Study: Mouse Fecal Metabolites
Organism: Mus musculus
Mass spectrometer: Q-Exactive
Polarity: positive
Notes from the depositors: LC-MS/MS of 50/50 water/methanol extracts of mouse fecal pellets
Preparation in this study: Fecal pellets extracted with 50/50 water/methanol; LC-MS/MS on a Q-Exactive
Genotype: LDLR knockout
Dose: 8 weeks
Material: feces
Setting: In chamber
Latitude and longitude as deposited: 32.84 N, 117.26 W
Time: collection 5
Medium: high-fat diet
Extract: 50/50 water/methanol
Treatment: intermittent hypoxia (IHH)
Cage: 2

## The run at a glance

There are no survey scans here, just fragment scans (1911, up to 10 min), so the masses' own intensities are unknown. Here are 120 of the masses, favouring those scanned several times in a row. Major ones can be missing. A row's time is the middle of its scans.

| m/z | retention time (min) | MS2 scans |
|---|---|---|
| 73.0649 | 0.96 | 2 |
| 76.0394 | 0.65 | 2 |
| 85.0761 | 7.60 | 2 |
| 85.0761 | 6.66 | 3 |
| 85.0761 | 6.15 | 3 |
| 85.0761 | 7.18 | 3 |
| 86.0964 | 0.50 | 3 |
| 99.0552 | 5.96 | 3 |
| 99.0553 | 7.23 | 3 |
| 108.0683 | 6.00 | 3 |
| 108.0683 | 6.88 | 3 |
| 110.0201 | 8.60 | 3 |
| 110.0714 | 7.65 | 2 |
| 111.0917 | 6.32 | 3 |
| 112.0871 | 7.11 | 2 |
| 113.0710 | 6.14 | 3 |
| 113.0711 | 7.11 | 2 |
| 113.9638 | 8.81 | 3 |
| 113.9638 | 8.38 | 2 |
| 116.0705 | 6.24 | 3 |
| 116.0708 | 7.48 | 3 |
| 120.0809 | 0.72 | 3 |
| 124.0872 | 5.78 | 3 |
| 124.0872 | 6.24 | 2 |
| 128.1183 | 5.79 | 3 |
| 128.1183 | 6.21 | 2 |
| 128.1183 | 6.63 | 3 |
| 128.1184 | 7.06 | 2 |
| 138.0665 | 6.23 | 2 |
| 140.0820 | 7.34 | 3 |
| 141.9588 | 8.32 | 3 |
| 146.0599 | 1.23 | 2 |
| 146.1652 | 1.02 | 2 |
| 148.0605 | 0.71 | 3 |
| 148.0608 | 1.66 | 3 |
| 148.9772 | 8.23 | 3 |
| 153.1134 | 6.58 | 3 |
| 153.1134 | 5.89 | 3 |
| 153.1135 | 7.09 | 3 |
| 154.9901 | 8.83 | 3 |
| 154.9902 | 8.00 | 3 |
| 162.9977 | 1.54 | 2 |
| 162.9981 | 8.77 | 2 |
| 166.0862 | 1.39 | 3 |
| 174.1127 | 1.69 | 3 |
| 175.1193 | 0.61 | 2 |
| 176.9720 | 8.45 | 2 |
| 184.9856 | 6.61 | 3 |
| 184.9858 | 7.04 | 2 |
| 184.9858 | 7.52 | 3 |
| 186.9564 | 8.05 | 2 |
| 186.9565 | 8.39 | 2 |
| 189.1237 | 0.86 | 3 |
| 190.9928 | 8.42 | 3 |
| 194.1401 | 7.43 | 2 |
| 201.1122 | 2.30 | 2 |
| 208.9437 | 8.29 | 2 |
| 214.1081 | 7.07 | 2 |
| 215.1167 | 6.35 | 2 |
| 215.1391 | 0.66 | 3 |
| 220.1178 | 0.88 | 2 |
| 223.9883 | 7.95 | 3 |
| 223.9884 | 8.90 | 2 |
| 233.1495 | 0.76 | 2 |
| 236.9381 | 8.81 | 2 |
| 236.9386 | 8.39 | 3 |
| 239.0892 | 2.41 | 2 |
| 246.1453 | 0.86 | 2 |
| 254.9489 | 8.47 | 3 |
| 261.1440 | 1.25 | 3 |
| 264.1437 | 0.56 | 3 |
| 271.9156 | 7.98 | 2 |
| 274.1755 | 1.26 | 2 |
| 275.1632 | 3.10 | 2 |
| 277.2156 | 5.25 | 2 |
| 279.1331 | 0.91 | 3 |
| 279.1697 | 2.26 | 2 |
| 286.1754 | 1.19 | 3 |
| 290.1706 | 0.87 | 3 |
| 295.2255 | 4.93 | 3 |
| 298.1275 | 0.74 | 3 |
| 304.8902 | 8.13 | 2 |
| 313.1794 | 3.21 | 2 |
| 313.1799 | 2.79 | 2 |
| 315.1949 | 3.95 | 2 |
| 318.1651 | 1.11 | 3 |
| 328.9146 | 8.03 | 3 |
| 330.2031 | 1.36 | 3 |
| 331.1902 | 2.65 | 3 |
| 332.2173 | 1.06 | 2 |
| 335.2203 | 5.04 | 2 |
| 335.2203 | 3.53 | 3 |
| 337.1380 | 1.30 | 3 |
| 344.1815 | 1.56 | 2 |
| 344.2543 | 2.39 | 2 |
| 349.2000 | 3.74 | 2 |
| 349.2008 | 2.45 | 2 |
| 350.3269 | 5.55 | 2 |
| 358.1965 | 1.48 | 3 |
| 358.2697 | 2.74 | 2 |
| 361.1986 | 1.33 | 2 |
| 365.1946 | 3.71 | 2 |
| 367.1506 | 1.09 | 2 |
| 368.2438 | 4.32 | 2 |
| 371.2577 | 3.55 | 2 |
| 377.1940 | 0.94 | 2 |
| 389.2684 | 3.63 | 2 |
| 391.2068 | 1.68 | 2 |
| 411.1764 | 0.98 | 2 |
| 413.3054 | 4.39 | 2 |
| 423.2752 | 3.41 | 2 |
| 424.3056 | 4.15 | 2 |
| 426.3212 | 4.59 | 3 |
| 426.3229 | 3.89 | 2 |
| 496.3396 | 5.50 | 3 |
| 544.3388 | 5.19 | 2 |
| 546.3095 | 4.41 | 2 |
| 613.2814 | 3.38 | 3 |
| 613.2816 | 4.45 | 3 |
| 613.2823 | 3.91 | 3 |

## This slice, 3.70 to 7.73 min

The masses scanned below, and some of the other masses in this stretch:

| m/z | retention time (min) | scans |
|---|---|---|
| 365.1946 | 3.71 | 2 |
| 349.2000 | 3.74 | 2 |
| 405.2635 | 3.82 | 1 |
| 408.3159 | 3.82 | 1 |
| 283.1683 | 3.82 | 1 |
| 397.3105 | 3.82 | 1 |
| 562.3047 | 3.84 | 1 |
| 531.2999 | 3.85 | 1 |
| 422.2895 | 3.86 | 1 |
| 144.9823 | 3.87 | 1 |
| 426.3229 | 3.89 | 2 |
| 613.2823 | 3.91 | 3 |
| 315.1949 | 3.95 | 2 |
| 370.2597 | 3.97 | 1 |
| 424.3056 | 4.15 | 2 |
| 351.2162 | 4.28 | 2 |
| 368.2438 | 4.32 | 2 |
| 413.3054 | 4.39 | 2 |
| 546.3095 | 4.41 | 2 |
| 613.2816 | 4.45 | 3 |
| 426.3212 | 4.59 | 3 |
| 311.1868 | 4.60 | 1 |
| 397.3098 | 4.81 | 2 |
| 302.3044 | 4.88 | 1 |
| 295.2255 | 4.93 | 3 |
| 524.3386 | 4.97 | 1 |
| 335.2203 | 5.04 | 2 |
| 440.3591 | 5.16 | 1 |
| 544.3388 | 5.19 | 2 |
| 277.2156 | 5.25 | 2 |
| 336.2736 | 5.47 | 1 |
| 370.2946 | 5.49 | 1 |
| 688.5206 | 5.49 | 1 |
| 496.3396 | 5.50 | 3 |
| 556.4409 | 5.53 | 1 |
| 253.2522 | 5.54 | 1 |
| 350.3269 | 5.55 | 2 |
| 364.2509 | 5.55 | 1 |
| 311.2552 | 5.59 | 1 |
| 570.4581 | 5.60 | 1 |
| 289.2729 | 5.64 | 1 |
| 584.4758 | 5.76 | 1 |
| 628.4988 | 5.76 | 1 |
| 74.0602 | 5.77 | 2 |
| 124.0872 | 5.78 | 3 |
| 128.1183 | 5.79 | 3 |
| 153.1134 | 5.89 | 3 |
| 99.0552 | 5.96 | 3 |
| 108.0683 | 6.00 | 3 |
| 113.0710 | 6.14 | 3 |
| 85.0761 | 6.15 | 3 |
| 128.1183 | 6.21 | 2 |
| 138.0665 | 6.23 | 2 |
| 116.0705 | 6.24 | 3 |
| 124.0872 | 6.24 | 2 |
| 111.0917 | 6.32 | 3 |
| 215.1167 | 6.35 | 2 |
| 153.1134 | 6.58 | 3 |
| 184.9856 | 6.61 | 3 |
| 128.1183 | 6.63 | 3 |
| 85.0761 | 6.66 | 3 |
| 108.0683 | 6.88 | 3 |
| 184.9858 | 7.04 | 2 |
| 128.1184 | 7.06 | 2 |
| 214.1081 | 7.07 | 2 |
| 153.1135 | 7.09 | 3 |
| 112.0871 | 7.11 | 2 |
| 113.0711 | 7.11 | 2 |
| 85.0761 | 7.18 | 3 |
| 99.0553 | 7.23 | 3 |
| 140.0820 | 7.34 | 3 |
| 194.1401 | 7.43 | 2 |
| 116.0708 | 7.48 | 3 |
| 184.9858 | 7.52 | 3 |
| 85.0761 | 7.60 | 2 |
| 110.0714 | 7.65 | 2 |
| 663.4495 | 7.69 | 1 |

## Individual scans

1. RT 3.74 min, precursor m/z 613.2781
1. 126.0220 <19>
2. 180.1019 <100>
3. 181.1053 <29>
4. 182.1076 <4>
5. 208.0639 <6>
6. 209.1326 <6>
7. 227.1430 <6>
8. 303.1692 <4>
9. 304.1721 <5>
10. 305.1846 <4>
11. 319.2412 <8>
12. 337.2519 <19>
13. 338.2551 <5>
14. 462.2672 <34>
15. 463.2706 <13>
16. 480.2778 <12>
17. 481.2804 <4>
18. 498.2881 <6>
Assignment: Tentatively 3-Sulfocholyltaurine, CC(CCC(=O)NCCS(=O)(=O)O)C1CCC2C3C(O)CC4CC(OS(=O)(=O)O)CCC4(C)C3CC(O)C12C or a related isomer (C26H45NO10S2, [M+NH4]+). (p = 0.51). Likely class: Steroids and steroid derivatives.
Chance of each structure for C26H45NO10S2 [M+NH4]+: 3-Sulfocholyltaurine, CC(CCC(=O)NCCS(=O)(=O)O)C1CCC2C3C(O)CC4CC(OS(=O)(=O)O)CCC4(C)C3CC(O)C12C, p=0.13; CC(CCC(=O)NCCS(=O)(=O)O)C1CCC2C3C(OS(=O)(=O)O)CC4CC(O)CCC4(C)C3CC(O)C12C, p=0.06; CC(CCC(=O)NCCS(=O)(=O)O)C1CCC2C3C(OS(=O)(=O)O)C(O)C4CC(O)CCC4(C)C3CCC12C, p=0.04; other, p=0.77
Assigned peaks: 126.0220: C2H8NO3S+; 180.1019: C10H14NO2+; 208.0639: C7H14NO4S+; 227.1430: C16H19O+; 304.1721: C18H26NOS+; 498.2881: C23H48NO6S2+

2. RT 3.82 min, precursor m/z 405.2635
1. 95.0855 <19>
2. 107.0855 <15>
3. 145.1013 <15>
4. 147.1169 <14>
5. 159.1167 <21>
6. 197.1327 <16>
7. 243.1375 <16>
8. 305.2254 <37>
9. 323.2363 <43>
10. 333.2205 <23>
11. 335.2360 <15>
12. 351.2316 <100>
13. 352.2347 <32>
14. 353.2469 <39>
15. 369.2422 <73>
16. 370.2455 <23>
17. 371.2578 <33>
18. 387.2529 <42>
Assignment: Formula C24H36O5, ion [M+H]+. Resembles 3a-7,12-diketo-cholanic-acid (C1(=O)CC2C(C(=O)CC3CC(O)CCC32C)C2CCC(C(C)CCC(=O)O)C12C) but not peak for peak; possibly an isomer. (Steroids and steroid derivatives).
Assigned peaks: 95.0855: C7H11+; 107.0855: C8H11+; 145.1013: C11H13+; 147.1169: C11H15+; 159.1167: C12H15+; 197.1327: C15H17+; 243.1375: C16H19O2+; 305.2254: C23H29+; 323.2363: C23H31O+; 351.2316: C24H31O2+ (3 H2O lost); 369.2422: C24H33O3+ (2 H2O lost); 387.2529: C24H35O4+ (H2O lost)

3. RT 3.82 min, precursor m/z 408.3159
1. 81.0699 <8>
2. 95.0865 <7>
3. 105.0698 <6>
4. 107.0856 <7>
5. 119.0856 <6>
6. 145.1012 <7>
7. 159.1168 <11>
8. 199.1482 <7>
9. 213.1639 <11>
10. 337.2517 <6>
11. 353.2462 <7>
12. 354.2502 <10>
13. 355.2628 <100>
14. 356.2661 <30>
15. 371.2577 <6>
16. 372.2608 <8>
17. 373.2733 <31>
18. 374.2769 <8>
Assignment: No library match. Formula: undetermined. Small ions: 159.1168 C12H15+, 145.1012 C11H13+, 119.0856 C9H11+, 107.0856 C8H11+, 105.0698 C8H9+, 95.0865 C7H11+, 81.0699 C6H9+.

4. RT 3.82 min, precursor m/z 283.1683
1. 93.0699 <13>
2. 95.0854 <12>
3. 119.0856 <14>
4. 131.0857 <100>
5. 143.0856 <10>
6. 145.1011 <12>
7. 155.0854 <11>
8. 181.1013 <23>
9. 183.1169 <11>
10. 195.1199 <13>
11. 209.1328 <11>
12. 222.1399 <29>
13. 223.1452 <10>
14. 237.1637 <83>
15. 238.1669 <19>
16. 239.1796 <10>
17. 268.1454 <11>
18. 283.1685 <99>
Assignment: Ion C19H23O2+, likely [M+H]+ of C19H22O2; structure open. (p = 0.71).
Assigned peaks: 93.0699: C7H9+; 95.0854: C7H11+; 119.0856: C9H11+; 131.0857: C10H11+; 143.0856: C11H11+; 145.1011: C11H13+; 155.0854: C12H11+; 181.1013: C14H13+; 183.1169: C14H15+; 209.1328: C16H17+ (C3H6O2 lost); 222.1399: C17H18+•; 237.1637: C18H21+ (CH2O2 lost); 239.1796: C18H23+ (CO2 lost); 268.1454: C18H20O2+•; 283.1685: C19H23O2+ precursor

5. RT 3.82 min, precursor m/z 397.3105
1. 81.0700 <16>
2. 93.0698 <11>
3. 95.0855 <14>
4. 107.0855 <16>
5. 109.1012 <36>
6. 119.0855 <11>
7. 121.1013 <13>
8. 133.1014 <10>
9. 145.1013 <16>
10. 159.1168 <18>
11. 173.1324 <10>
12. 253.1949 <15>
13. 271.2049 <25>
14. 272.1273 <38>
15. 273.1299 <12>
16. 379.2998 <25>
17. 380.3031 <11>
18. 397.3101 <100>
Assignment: Composition C27H41O2+; not identified further. (p = 1.00). Likely class: Steroids and steroid derivatives.
Assigned peaks: 81.0700: C6H9+; 93.0698: C7H9+; 95.0855: C7H11+; 107.0855: C8H11+; 109.1012: C8H13+; 119.0855: C9H11+; 121.1013: C9H13+; 133.1014: C10H13+; 145.1013: C11H13+; 159.1168: C12H15+; 173.1324: C13H17+; 253.1949: C19H25+; 271.2049: C19H27O+; 379.2998: C27H39O+ (H2O lost); 397.3101: C27H41O2+ precursor

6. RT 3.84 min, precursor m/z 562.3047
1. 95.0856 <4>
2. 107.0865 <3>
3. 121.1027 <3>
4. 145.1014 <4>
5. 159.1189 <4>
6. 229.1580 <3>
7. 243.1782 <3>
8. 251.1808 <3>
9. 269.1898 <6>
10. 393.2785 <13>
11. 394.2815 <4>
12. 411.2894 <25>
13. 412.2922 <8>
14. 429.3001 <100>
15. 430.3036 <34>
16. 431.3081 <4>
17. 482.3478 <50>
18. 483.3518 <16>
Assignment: Best ion formula, uncertain: C27H48NO9S+. (p = 0.81).
Assigned peaks: 95.0856: C7H11+; 145.1014: C11H13+; 269.1898: C19H25O+; 429.3001: C24H45O4S+; 482.3478: C27H48NO6+ (SO3 lost)

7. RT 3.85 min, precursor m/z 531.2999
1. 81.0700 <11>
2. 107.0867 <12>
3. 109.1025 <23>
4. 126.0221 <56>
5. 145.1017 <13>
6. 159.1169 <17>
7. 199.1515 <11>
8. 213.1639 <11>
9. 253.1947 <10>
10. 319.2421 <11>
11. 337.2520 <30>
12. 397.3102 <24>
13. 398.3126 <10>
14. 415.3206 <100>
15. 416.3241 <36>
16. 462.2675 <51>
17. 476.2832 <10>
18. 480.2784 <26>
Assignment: Composition C27H47O8S+; not identified further. This scan alone may not settle the call.

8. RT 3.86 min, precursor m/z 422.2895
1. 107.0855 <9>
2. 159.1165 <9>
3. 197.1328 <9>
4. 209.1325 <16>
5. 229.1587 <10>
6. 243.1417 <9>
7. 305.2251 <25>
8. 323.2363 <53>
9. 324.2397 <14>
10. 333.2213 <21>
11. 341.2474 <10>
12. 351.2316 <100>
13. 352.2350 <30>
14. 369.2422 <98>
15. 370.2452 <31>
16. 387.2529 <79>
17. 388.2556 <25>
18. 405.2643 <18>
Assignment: Appears at about the same time as scan 2, and the two masses fit one molecule, C24H36O5, as [M+H]+ there and [M+NH4]+ here. Tentatively 3a-7,12-diketo-cholanic-acid, CC(CCC(=O)O)C1CCC2C3C(=O)CC4CC(O)CCC4(C)C3CC(=O)C12C or a related isomer (C24H36O5, [M+NH4]+). (p = 0.66). Likely class: Steroids and steroid derivatives.
Chance of each structure for C24H36O5 [M+NH4]+: 3a-7,12-diketo-cholanic-acid, CC(CCC(=O)O)C1CCC2C3C(=O)CC4CC(O)CCC4(C)C3CC(=O)C12C, p=0.34; 3alpha-Hydroxy-1,7-dioxo-5beta-cholan-24-oic Acid, CC(CCC(=O)O)C1CCC2C3C(=O)CC4CC(O)CC(=O)C4(C)C3CCC12C, p=0.05; CC(CCC(=O)O)C1CCC2C3CC(=O)C4CC(=O)CCC4(C)C3CC(O)C12C, p=0.03; other, p=0.58
Assigned peaks: 107.0855: C8H11+; 159.1165: C12H15+; 197.1328: C15H17+; 209.1325: C16H17+; 229.1587: C16H21O+; 305.2251: C23H29+; 323.2363: C23H31O+; 333.2213: C24H29O+; 341.2474: C23H33O2+; 351.2316: C24H31O2+; 369.2422: C24H33O3+ (2 H2O + NH3 lost); 387.2529: C24H35O4+ (H2O + NH3 lost); 405.2643: C24H37O5+ (NH3 lost)

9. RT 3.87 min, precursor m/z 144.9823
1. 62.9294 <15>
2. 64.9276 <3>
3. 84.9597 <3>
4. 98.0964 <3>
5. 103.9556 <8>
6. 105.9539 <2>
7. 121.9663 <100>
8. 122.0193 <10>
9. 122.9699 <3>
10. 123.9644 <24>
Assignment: Likely inorganic or metal-containing ion. (p = 0.80)

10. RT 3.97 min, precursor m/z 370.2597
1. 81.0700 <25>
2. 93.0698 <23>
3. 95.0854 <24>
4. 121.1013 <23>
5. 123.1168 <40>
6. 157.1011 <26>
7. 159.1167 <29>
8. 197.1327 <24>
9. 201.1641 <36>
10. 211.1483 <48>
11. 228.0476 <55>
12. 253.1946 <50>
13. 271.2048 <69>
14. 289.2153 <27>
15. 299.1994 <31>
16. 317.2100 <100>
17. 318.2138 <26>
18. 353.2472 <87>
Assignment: Ion C20H36NO5+, likely [M+NH4]+ of C20H32O5; structure open. (p = 0.92).
Assigned peaks: 81.0700: C6H9+; 93.0698: C7H9+; 95.0854: C7H11+; 121.1013: C9H13+; 123.1168: C9H15+; 157.1011: C12H13+; 159.1167: C12H15+; 197.1327: C15H17+; 201.1641: C15H21+; 253.1946: C19H25+; 271.2048: C19H27O+; 289.2153: C19H29O2+; 299.1994: C20H27O2+; 317.2100: C20H29O3+ (2 H2O + NH3 lost)

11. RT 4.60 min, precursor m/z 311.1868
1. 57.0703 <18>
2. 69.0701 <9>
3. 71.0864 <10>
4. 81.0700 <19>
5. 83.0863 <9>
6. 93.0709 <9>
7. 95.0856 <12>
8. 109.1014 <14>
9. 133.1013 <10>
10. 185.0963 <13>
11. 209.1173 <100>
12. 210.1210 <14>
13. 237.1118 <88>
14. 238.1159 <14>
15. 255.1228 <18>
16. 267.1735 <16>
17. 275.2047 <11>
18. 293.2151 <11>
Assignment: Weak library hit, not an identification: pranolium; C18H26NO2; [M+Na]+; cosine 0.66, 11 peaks. Candidate ion formulas, none certain: C17H27O5+, score 0.45. Losses from the precursor: C4H8 to 255.1228. Small ions: 133.1013 C10H13+, 109.1014 C8H13+, 95.0856 C7H11+, 93.0709 C7H9+, 83.0863 C6H11+, 81.0700 C6H9+, 71.0864 C5H11+, 69.0701 C5H9+, 57.0703 C4H9+.

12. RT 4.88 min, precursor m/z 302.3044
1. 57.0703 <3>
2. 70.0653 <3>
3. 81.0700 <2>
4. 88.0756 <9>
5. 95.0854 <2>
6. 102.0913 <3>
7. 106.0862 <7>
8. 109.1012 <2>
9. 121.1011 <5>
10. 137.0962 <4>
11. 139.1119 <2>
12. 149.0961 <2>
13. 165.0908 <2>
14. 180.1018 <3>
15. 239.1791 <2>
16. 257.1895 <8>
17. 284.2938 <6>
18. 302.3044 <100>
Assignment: Composition C18H40NO2+; not identified further. (p = 1.00).
Assigned peaks: 57.0703: C4H9+; 81.0700: C6H9+; 95.0854: C7H11+; 109.1012: C8H13+; 121.1011: C9H13+; 139.1119: C9H15O+; 284.2938: C18H38NO+ (H2O lost); 302.3044: C18H40NO2+ precursor

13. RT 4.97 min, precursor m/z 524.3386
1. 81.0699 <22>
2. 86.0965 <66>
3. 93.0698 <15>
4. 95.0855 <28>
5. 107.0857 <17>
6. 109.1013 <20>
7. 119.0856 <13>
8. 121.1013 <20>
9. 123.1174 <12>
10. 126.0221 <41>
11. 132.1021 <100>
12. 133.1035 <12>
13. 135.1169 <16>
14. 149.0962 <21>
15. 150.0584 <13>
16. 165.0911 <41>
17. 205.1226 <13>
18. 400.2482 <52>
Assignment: Best ion formula, uncertain: C29H50NO5S+. This scan alone may not settle the call. (p = 0.79).
Assigned peaks: 81.0699: C6H9+; 86.0965: C5H12N+; 93.0698: C7H9+; 95.0855: C7H11+; 107.0857: C8H11+; 109.1013: C8H13+; 119.0856: C9H11+; 121.1013: C9H13+; 123.1174: C9H15+; 126.0221: C2H8NO3S+; 132.1021: C6H14NO2+; 135.1169: C10H15+; 149.0962: C10H13O+; 150.0584: C5H12NO2S+; 165.0911: C10H13O2+; 205.1226: C13H17O2+

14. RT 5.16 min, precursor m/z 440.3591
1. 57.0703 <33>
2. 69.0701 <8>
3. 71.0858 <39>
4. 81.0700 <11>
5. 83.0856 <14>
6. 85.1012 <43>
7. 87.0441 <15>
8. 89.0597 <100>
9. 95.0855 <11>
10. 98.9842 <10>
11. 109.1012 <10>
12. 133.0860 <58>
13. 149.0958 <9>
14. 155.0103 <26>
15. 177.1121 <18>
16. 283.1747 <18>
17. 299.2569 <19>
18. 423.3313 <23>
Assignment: Tentatively CCCCCCCCCCOCCOCCOCCOCCOCCOCCO or a related isomer (C22H46O7, [M+NH4]+). (p = 0.60). Likely class: Organooxygen compounds.
Assigned peaks: 57.0703: C4H9+; 69.0701: C5H9+; 71.0858: C5H11+; 81.0700: C6H9+; 83.0856: C6H11+; 85.1012: C6H13+; 87.0441: C4H7O2+; 89.0597: C4H9O2+; 95.0855: C7H11+; 109.1012: C8H13+; 133.0860: C6H13O3+; 149.0958: C10H13O+; 177.1121: C8H17O4+; 283.1747: C12H27O7+; 423.3313: C22H47O7+ (NH3 lost)

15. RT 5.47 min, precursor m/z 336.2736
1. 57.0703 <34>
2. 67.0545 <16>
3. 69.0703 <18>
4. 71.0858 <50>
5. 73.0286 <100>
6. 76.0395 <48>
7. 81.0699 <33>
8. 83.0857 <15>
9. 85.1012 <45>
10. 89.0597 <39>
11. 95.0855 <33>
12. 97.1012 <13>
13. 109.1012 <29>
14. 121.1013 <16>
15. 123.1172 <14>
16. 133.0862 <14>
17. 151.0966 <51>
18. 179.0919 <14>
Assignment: Composition C17H38NO5+; not identified further. (p = 0.99).
Assigned peaks: 57.0703: C4H9+; 67.0545: C5H7+; 69.0703: C5H9+; 71.0858: C5H11+; 73.0286: C3H5O2+; 81.0699: C6H9+; 83.0857: C6H11+; 85.1012: C6H13+; 95.0855: C7H11+; 97.1012: C7H13+; 109.1012: C8H13+; 121.1013: C9H13+; 123.1172: C9H15+; 151.0966: C6H15O4+; 179.0919: C7H15O5+

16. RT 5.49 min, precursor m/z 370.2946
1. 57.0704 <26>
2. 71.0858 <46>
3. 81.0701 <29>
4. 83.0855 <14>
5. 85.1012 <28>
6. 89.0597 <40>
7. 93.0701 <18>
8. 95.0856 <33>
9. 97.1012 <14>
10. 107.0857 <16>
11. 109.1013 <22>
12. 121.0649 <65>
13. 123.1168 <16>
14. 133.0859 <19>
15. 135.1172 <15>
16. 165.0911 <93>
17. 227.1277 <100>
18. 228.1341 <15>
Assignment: Ion C21H40NO4+, likely [M+NH4]+ of C21H36O4; structure open. (p = 0.94).
Assigned peaks: 57.0704: C4H9+; 71.0858: C5H11+; 81.0701: C6H9+; 83.0855: C6H11+; 85.1012: C6H13+; 93.0701: C7H9+; 95.0856: C7H11+; 97.1012: C7H13+; 107.0857: C8H11+; 109.1013: C8H13+; 121.0649: C8H9O+; 123.1168: C9H15+; 135.1172: C10H15+; 165.0911: C10H13O2+; 227.1277: C12H19O4+

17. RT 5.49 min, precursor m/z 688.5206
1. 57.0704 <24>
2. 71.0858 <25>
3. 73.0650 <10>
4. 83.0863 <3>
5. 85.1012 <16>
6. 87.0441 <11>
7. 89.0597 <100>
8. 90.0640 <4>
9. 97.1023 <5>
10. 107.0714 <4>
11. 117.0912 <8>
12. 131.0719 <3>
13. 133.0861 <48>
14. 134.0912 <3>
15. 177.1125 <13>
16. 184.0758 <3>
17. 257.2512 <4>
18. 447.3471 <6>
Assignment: Tentatively CCCCCCCCCCCCOCCOCCOCCOCCOCCOCCOCCOCCOCCOCCOCCO or a related isomer (C34H70O12, [M+NH4]+). (p = 0.56). Likely class: Organooxygen compounds.
Assigned peaks: 57.0704: C4H9+; 71.0858: C5H11+; 73.0650: C4H9O+; 85.1012: C6H13+; 87.0441: C4H7O2+; 89.0597: C4H9O2+; 97.1023: C7H13+; 107.0714: C4H11O3+; 117.0912: C6H13O2+; 133.0861: C6H13O3+; 177.1125: C8H17O4+

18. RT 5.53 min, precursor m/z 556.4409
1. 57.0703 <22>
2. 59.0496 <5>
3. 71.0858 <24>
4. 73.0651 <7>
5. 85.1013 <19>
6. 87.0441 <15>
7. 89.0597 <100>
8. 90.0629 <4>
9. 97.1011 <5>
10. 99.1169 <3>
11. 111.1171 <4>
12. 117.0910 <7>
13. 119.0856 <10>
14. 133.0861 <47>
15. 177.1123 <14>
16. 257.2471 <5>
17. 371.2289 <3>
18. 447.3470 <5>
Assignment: Likely Octaethylene glycol monododecyl ether, CCCCCCCCCCCCOCCOCCOCCOCCOCCOCCOCCOCCO or a close isomer (C28H58O9, [M+NH4]+). (p = 0.73). Likely class: Organooxygen compounds.
Assigned peaks: 57.0703: C4H9+; 59.0496: C3H7O+; 71.0858: C5H11+; 73.0651: C4H9O+; 85.1013: C6H13+; 87.0441: C4H7O2+; 89.0597: C4H9O2+; 97.1011: C7H13+; 117.0910: C6H13O2+; 119.0856: C9H11+; 133.0861: C6H13O3+; 177.1123: C8H17O4+; 257.2471: C16H33O2+

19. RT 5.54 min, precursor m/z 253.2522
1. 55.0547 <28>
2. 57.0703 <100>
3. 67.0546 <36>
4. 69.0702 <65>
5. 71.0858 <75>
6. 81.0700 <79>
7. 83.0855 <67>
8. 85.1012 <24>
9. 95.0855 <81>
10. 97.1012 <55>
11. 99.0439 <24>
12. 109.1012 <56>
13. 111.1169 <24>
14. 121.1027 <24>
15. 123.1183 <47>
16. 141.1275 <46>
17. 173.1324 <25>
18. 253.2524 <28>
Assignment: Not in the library, but it fragments like FA 18:1 offset by -30.0106 = -CH2O. (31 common, 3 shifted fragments) Ion C17H33O+, neutral C17H32O. Treat the relationship as a lead only.
Assigned peaks: 55.0547: C4H7+; 57.0703: C4H9+; 67.0546: C5H7+; 69.0702: C5H9+; 71.0858: C5H11+; 81.0700: C6H9+; 83.0855: C6H11+; 85.1012: C6H13+; 95.0855: C7H11+; 97.1012: C7H13+; 109.1012: C8H13+; 111.1169: C8H15+; 141.1275: C9H17O+; 253.2524: C17H33O+ precursor

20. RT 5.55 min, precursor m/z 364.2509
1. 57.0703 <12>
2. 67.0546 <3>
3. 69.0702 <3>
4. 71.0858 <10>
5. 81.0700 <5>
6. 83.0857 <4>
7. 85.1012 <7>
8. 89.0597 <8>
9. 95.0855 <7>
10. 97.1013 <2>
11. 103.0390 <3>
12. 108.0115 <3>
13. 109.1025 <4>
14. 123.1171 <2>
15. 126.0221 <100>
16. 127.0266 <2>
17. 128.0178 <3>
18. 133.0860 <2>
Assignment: Level 2: Tau-C16:0 | C18H37NO4S | [M+H]+ | CCCCCCCCCCCCCCCC(=O)NCCS(=O)(=O)O The spectrum does not place double bonds or branches. Class: Lipids and lipid-like molecules > Fatty Acyls.
Assigned peaks: 57.0703: C4H9+; 67.0546: C5H7+; 69.0702: C5H9+; 71.0858: C5H11+; 81.0700: C6H9+; 83.0857: C6H11+; 85.1012: C6H13+; 95.0855: C7H11+; 97.1013: C7H13+; 108.0115: C2H6NO2S+; 109.1025: C8H13+; 123.1171: C9H15+; 126.0221: C2H8NO3S+

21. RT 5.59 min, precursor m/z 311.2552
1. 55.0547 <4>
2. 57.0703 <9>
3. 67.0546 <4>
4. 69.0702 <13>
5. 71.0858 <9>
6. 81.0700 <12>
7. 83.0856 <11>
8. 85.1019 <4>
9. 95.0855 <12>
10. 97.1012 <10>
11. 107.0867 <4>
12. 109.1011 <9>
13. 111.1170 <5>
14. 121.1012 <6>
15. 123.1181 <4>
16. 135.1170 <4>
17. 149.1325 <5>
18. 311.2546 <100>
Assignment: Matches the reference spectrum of MG 16:1: C19H36O4, ion [M+H-H2O]+. Belongs to monoacylglycerol.
Assigned peaks: 55.0547: C4H7+; 57.0703: C4H9+; 67.0546: C5H7+; 69.0702: C5H9+; 71.0858: C5H11+; 81.0700: C6H9+; 83.0856: C6H11+; 85.1019: C6H13+; 95.0855: C7H11+; 97.1012: C7H13+; 107.0867: C8H11+; 109.1011: C8H13+; 111.1170: C8H15+; 121.1012: C9H13+; 123.1181: C9H15+; 135.1170: C10H15+; 149.1325: C11H17+; 311.2546: C19H35O3+ precursor

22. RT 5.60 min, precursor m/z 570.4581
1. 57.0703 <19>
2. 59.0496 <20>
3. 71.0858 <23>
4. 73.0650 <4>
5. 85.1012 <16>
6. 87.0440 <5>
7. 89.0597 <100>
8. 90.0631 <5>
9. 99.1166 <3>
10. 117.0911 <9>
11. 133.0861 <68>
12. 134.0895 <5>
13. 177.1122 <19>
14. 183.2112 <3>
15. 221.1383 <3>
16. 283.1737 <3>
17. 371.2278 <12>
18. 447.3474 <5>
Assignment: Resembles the [M+NH4]+ spectrum of Polidocanol (CCCCCCCCCCCCOCCOCCOCCOCCOCCOCCOCCOCCOCCO, m/z 600.4681); the precursor differs by -CH2O. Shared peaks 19, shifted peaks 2. Likely C29H60O9, observed as [M+NH4]+. Treat the relationship as a lead only.
Assigned peaks: 57.0703: C4H9+; 59.0496: C3H7O+; 71.0858: C5H11+; 73.0650: C4H9O+; 85.1012: C6H13+; 87.0440: C4H7O2+; 89.0597: C4H9O2+; 99.1166: C7H15+; 117.0911: C6H13O2+; 133.0861: C6H13O3+; 177.1122: C8H17O4+; 183.2112: C13H27+; 221.1383: C10H21O5+; 283.1737: C12H27O7+

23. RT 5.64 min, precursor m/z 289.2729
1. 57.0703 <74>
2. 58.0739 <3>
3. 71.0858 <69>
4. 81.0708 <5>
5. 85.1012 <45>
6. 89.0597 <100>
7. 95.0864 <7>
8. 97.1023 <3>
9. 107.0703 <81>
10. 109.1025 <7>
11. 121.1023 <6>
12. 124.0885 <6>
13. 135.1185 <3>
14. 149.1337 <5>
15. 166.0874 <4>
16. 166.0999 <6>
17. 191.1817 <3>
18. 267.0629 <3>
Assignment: Ion C17H37O3+, likely [M+H]+ of C17H36O3; structure open. (p = 0.98). Likely class: Organooxygen compounds.
Chance of each structure for C17H36O3 [M+H]+: 2-(2-tridecoxyethoxy)ethanol, CCCCCCCCCCCCCOCCOCCO, p=0.27; other, p=0.73
Assigned peaks: 57.0703: C4H9+; 71.0858: C5H11+; 81.0708: C6H9+; 85.1012: C6H13+; 95.0864: C7H11+; 107.0703: C4H11O3+; 121.1023: C9H13+; 149.1337: C11H17+

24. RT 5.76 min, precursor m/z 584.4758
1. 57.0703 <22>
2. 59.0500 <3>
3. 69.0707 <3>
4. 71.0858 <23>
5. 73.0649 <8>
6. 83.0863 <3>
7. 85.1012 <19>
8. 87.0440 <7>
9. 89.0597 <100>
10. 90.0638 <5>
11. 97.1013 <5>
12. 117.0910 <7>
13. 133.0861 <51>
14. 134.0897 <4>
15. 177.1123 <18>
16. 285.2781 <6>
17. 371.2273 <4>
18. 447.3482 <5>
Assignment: Level 3: related to the [M+NH4]+ ion of Polidocanol, CCCCCCCCCCCCOCCOCCOCCOCCOCCOCCOCCOCCOCCO, with -O (-15.9949 Da). (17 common, 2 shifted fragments) That gives C30H62O9 ([M+NH4]+). Likely change: one oxygen fewer (a deoxy form). Treat the relationship as a lead only.
Assigned peaks: 57.0703: C4H9+; 69.0707: C5H9+; 71.0858: C5H11+; 73.0649: C4H9O+; 83.0863: C6H11+; 85.1012: C6H13+; 87.0440: C4H7O2+; 89.0597: C4H9O2+; 97.1013: C7H13+; 117.0910: C6H13O2+; 133.0861: C6H13O3+; 177.1123: C8H17O4+; 285.2781: C18H37O2+

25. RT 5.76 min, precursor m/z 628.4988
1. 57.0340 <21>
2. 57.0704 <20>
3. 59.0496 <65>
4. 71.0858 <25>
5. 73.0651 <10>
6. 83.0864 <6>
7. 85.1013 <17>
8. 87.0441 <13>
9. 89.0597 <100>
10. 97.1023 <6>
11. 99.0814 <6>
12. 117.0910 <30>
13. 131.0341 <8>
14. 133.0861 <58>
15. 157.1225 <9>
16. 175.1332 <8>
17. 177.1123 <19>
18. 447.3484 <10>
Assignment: Ion C32H70NO10+, likely [M+NH4]+ of C32H66O10; structure open. (p = 0.99).
Chance of each structure for C32H66O10 [M+NH4]+: CCCCCCCCCCCCCCOCCOCCOCCOCCOCCOCCOCCOCCOCCO, p=0.24; CCCCCCCCCCCCOCC(C)OCC(C)OCCOCCOCCOCCOCCOCCOCCO, p=0.09; CCCCCCCCCCOCC(C)OCC(C)OCC(C)OCC(C)OCCOCCOCCOCCOCCO (in silico), p=0.03; other, p=0.64
Assigned peaks: 57.0340: C3H5O+; 57.0704: C4H9+; 59.0496: C3H7O+; 71.0858: C5H11+; 73.0651: C4H9O+; 83.0864: C6H11+; 85.1013: C6H13+; 87.0441: C4H7O2+; 89.0597: C4H9O2+; 97.1023: C7H13+; 99.0814: C6H11O+; 117.0910: C6H13O2+; 131.0341: C5H7O4+; 133.0861: C6H13O3+; 157.1225: C9H17O2+; 175.1332: C9H19O3+; 177.1123: C8H17O4+

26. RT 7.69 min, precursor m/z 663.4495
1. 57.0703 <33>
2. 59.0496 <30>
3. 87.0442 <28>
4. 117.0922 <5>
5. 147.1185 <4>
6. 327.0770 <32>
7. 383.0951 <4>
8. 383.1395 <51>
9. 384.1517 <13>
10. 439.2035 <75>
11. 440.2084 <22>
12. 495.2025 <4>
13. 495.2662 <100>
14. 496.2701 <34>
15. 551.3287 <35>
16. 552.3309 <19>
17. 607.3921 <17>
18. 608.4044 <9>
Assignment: Formula C42H63O4P, ion [M+H]+. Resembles Tris(2,4-di-tert-butylphenyl)phosphate (CC(C)(C)c1ccc(OP(=O)(Oc2ccc(C(C)(C)C)cc2C(C)(C)C)Oc2ccc(C(C)(C)C)cc2C(C)(C)C)c(C(C)(C)C)c1) but not peak for peak; possibly an isomer. Belongs to Organic phosphoric acids and derivatives.
Assigned peaks: 327.0770: C18H16O4P+; 383.1395: C22H24O4P+; 439.2035: C26H32O4P+; 495.2662: C30H40O4P+; 551.3287: C34H48O4P+; 607.3921: C38H56O4P+ (C4H8 lost)

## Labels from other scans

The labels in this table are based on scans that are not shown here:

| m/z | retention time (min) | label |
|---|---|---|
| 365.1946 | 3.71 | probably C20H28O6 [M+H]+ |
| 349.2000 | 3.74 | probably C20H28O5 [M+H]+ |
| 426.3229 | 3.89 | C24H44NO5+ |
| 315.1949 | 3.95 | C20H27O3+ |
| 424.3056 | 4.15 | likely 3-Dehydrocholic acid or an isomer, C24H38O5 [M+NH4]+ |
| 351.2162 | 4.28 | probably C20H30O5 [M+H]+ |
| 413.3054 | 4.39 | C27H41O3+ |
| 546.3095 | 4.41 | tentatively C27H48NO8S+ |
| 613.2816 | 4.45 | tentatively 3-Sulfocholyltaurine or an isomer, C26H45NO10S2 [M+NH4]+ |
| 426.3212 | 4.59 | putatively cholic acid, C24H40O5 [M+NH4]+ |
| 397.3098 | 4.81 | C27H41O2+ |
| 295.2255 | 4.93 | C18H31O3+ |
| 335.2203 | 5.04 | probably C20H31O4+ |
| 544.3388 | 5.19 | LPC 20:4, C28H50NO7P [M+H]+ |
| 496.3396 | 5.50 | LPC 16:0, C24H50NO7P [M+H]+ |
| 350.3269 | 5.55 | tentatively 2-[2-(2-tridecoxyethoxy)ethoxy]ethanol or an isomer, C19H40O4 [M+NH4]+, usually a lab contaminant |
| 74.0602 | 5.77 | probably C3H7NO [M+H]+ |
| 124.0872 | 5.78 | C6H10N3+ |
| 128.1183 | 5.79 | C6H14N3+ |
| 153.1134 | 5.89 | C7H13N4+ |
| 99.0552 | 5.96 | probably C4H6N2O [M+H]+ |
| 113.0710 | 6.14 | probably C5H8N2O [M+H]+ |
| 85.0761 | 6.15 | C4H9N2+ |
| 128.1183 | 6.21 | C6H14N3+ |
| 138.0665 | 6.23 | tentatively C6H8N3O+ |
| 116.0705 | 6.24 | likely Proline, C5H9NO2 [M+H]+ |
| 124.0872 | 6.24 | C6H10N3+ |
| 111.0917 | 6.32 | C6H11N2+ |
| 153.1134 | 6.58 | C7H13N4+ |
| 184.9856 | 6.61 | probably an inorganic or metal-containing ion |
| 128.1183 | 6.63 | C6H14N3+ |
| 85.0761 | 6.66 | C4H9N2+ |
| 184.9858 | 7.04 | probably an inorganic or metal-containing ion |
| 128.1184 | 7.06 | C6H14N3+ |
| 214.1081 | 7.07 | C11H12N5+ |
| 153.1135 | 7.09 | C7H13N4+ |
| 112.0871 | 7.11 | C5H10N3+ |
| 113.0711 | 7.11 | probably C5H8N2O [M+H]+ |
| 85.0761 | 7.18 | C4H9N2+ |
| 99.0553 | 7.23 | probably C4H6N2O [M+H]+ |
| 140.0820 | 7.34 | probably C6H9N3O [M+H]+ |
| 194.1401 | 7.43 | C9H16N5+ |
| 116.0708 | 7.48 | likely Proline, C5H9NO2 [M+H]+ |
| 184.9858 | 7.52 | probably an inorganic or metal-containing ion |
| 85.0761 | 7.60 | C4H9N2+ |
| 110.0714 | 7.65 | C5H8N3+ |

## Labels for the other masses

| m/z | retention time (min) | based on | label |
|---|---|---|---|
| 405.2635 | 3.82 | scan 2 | tentatively 3a-7,12-diketo-cholanic-acid or an isomer, C24H36O5 [M+H]+ |
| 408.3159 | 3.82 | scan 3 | unknown |
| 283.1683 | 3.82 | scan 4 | probably C19H22O2 [M+H]+ |
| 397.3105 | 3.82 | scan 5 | C27H41O2+ |
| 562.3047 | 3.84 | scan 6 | tentatively C27H48NO9S+ |
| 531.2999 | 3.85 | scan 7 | probably C27H47O8S+ |
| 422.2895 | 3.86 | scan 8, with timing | probably [M+NH4]+ of the molecule that gives 405.2635 (tentatively 3a-7,12-diketo-cholanic-acid or an isomer) |
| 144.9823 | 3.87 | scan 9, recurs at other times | probably an inorganic or metal-containing ion (perhaps background, or a peak's tail) |
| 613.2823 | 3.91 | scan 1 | tentatively 3-Sulfocholyltaurine or an isomer, C26H45NO10S2 [M+NH4]+ |
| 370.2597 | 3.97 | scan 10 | probably C20H32O5 [M+NH4]+ |
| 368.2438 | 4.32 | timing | probably [M+NH4]+ of the molecule that gives 351.2162 (C20H30O5) |
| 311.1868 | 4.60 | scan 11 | unknown |
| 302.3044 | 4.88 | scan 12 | C18H40NO2+ |
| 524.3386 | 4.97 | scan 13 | tentatively C29H50NO5S+ |
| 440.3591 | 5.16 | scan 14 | tentatively CCCCCCCCCCOCCOCCOCCOCCOCCOCCO or an isomer, C22H46O7 [M+NH4]+, usually a lab contaminant |
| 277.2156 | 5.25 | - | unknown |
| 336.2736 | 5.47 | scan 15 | C17H38NO5+ |
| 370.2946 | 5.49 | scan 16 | probably C21H36O4 [M+NH4]+ |
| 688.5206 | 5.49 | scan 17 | tentatively CCCCCCCCCCCCOCCOCCOCCOCCOCCOCCOCCOCCOCCOCCOCCO or an isomer, C34H70O12 [M+NH4]+, usually a lab contaminant |
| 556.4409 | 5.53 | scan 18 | likely Octaethylene glycol monododecyl ether or an isomer, C28H58O9 [M+NH4]+, usually a lab contaminant |
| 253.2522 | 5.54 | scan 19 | C17H33O+ |
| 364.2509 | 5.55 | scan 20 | putatively Tau-C16:0 or an isomer, C18H37NO4S [M+H]+ |
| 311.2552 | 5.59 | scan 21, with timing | putatively MG 16:1, C19H36O4 [M+H-H2O]+, though it may just be [M+Na]+ of the molecule that gives 289.2729 (C17H36O3) |
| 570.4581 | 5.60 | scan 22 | probably C29H60O9 [M+NH4]+ |
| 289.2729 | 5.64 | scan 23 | probably C17H36O3 [M+H]+ |
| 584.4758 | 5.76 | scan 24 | probably C30H62O9 [M+NH4]+ |
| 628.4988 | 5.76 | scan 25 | probably C32H66O10 [M+NH4]+ |
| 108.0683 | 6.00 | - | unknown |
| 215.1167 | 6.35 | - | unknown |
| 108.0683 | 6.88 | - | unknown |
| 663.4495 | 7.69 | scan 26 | tentatively Tris(2,4-di-tert-butylphenyl)phosphate or an isomer, C42H63O4P [M+H]+, usually a lab contaminant |

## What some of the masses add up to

- At 3.82 min, 2 masses probably come from one molecule, tentatively 3a-7,12-diketo-cholanic-acid or an isomer (C24H36O5): 405.2635 [M+H]+ and 422.2895 [M+NH4]+.
- At 4.28 min, 2 masses probably come from one molecule, C20H30O5: 351.2162 [M+H]+ and 368.2438 [M+NH4]+.